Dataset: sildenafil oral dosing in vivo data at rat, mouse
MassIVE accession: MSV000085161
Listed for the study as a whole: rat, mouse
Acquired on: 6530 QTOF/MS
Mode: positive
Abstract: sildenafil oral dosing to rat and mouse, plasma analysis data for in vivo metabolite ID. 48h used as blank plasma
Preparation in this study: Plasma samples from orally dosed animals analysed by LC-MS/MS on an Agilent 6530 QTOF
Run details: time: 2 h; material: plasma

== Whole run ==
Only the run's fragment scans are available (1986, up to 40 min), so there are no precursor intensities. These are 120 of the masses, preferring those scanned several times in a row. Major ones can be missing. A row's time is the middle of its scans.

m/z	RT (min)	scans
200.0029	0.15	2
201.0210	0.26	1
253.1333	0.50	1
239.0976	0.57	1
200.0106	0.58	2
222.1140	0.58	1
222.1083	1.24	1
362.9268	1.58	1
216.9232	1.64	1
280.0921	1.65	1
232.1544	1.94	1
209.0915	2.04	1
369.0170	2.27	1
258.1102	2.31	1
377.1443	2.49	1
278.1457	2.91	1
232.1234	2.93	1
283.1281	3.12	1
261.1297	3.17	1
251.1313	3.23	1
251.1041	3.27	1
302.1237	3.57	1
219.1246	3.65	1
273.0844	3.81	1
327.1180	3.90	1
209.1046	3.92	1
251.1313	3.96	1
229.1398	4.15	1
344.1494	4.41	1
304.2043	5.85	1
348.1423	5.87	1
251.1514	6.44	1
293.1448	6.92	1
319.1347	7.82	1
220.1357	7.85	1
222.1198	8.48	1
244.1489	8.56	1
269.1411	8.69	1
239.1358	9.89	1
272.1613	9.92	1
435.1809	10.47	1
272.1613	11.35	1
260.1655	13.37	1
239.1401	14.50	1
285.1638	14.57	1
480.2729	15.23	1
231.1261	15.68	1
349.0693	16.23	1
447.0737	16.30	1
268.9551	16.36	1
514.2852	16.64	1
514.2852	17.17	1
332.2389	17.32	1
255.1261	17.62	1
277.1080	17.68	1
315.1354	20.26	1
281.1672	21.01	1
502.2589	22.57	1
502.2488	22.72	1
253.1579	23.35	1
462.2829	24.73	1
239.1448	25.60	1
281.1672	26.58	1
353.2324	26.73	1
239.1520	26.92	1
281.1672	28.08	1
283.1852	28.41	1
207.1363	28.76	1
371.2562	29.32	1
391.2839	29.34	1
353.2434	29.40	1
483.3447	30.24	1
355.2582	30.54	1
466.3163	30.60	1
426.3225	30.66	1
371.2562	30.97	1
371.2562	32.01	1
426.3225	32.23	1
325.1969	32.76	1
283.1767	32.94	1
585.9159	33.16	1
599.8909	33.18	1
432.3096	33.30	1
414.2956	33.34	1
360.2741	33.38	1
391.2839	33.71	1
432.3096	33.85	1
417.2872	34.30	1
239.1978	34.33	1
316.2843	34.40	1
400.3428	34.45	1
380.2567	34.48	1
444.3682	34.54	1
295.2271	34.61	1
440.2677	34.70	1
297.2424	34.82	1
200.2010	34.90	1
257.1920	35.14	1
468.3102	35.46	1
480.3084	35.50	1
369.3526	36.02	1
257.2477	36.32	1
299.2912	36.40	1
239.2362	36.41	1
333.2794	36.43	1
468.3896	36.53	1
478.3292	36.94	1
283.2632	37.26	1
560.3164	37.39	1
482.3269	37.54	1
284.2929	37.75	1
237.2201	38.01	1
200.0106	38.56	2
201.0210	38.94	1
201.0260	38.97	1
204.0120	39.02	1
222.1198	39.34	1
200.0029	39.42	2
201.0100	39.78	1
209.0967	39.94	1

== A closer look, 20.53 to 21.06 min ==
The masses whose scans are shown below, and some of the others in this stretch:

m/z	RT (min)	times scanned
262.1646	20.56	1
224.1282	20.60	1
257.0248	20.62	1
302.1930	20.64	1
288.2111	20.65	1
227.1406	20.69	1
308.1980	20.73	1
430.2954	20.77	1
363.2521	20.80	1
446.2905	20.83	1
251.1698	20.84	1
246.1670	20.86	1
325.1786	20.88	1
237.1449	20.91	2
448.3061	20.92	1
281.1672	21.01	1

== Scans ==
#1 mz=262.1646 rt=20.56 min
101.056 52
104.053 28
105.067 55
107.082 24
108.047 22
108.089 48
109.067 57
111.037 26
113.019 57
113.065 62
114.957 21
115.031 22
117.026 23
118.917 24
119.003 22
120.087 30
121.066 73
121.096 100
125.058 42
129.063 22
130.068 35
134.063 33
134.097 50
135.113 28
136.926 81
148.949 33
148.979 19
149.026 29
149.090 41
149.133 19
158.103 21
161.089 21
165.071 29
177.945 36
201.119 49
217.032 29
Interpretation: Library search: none. No formula scored well.

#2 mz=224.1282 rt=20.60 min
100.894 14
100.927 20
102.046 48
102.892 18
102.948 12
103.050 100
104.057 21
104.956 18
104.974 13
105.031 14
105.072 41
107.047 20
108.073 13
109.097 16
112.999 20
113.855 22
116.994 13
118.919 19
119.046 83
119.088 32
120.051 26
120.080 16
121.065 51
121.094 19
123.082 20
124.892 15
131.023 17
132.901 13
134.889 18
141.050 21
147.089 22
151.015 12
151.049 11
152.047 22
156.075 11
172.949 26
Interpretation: Best ion formula, uncertain: C12H18NO3+. Some main peaks are unassigned, so the spectrum may be mixed.

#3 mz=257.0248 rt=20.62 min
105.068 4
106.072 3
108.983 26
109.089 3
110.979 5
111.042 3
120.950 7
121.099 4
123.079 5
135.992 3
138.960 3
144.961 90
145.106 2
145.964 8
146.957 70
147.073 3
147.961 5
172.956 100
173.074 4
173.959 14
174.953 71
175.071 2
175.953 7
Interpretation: Likely inorganic or metal-containing ion. Confidence 0.80.

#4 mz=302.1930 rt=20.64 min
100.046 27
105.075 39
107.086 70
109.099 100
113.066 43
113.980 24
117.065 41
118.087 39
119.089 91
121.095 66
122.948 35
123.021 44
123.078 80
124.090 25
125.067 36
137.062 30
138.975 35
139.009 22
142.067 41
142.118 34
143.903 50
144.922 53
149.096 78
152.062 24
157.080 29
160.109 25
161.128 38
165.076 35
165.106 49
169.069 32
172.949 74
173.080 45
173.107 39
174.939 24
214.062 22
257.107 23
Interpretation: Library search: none. No formula scored well. Small ions: 165.076 C6H13O5+.

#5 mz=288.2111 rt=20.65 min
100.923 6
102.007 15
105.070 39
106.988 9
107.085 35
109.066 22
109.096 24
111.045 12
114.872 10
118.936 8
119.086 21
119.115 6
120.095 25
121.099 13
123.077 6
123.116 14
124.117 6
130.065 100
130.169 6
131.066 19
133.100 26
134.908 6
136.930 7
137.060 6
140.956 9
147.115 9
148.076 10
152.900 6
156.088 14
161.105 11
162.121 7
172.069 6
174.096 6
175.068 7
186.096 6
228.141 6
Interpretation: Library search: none. No formula scored well.

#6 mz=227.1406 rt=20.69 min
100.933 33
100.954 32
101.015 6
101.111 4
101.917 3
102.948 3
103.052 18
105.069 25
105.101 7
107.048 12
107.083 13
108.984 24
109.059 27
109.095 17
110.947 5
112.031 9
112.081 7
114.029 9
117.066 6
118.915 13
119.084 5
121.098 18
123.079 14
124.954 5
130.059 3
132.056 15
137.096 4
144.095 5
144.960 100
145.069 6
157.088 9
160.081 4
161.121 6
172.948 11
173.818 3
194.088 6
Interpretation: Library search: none. No formula scored well. Small ions: 117.066 C4H9N2O2+.

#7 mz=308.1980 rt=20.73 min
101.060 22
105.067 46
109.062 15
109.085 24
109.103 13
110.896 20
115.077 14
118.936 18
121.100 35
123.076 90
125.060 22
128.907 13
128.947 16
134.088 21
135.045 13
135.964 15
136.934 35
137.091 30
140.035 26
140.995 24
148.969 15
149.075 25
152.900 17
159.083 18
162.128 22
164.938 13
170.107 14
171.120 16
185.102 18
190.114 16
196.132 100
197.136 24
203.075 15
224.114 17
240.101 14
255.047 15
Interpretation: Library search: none. No formula scored well. Small ions: 162.128 C11H16N+, 125.060 C7H9O2+, 101.060 C5H9O2+.

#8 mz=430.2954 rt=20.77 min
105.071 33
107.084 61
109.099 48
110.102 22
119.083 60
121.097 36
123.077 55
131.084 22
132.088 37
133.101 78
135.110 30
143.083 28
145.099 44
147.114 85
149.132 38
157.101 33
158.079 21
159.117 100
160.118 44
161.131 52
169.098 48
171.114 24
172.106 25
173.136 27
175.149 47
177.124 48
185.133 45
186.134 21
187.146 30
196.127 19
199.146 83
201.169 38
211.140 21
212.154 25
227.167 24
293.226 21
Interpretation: Ion formula C26H40NO4+; adduct and structure open. This scan alone may not settle the call. Some main peaks are unassigned, so the spectrum may be mixed.

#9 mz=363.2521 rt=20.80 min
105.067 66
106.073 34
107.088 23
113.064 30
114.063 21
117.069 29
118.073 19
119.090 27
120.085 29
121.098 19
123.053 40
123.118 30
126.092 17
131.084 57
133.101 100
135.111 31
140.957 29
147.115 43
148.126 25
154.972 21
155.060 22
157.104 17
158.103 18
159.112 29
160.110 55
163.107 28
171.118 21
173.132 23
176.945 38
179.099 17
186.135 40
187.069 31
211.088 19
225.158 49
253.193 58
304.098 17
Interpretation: Best ion formula, uncertain: C20H36NaO4+. This scan alone may not settle the call. Some main peaks are unassigned, so the spectrum may be mixed.

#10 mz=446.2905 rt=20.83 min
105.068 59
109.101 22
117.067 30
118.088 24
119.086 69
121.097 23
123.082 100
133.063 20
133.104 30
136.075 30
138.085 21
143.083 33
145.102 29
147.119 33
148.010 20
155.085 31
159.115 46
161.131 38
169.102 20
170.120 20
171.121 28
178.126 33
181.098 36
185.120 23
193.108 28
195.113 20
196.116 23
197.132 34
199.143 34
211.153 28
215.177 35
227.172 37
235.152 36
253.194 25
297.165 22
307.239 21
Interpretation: Best ion formula, uncertain: C26H40NO5+. Some main peaks are unassigned, so the spectrum may be mixed.

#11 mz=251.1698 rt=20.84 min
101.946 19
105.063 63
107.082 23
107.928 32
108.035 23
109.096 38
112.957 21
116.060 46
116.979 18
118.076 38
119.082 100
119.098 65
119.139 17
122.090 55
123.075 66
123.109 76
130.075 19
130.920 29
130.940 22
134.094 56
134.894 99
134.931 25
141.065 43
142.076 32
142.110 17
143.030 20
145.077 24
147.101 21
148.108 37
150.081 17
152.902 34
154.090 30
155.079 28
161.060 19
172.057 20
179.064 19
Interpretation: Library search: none. No formula scored well. Small ions: 148.108 C5H14N3O2+, 107.082 C3H11N2O2+.

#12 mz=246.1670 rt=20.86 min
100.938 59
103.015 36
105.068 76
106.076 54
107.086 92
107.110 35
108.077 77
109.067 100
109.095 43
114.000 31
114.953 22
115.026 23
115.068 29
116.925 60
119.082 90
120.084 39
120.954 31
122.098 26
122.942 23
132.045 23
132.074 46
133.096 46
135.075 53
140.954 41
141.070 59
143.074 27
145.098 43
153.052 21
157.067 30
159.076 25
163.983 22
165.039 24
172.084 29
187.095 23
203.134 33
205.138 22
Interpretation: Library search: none. No formula scored well. Neutral losses: C3H9N to 187.095.

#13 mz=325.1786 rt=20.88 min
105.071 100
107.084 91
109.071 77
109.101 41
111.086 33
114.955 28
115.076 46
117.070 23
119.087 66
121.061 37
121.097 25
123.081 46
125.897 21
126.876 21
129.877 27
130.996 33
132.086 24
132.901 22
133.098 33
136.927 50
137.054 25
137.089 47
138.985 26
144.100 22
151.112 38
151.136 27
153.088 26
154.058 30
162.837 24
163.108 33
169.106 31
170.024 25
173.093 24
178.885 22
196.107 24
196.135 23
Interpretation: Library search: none. No formula scored well. Small ions: 163.108 C6H15N2O3+, 151.112 C10H15O+, 121.097 C4H13N2O2+, 117.070 C9H9+.

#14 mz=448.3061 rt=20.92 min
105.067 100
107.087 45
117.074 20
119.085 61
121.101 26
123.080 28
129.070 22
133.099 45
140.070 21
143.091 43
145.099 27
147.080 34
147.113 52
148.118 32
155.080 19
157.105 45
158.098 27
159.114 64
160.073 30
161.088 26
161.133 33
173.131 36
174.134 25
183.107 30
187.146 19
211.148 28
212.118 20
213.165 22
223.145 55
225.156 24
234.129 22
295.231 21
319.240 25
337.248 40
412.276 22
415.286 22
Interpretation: Best ion formula, uncertain: C26H42NO5+. Some main peaks are unassigned, so the spectrum may be mixed.

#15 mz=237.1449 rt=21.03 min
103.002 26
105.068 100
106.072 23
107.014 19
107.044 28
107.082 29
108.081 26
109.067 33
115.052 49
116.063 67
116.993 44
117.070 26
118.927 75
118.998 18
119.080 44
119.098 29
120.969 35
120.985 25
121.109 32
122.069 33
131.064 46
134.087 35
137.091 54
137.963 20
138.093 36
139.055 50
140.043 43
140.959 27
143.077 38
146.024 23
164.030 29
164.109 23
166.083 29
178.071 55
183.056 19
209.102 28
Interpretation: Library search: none. No formula scored well. Neutral losses: C3H9N to 178.071.

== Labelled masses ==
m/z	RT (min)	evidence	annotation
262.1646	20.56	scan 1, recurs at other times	unknown (perhaps background, or a peak's tail)
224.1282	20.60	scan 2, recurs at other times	tentatively C12H18NO3+ (the spectrum may be mixed) (perhaps background, or a peak's tail)
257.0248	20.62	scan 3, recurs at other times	probably an inorganic or metal-containing ion (perhaps background, or a peak's tail)
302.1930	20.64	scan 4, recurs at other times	unknown (perhaps background, or a peak's tail)
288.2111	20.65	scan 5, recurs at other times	unknown (perhaps background, or a peak's tail)
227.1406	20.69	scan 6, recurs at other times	unknown (perhaps background, or a peak's tail)
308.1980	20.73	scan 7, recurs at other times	unknown (perhaps background, or a peak's tail)
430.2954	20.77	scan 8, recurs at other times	probably C26H40NO4+ (the spectrum may be mixed) (perhaps background, or a peak's tail)
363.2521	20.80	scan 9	tentatively C20H36NaO4+ (the spectrum may be mixed)
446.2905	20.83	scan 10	tentatively C26H40NO5+ (the spectrum may be mixed)
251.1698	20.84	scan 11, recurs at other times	unknown (perhaps background, or a peak's tail)
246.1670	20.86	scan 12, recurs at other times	unknown (perhaps background, or a peak's tail)
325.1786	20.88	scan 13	unknown
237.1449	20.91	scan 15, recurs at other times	unknown (perhaps background, or a peak's tail)
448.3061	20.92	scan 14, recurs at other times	tentatively C26H42NO5+ (the spectrum may be mixed) (perhaps background, or a peak's tail)
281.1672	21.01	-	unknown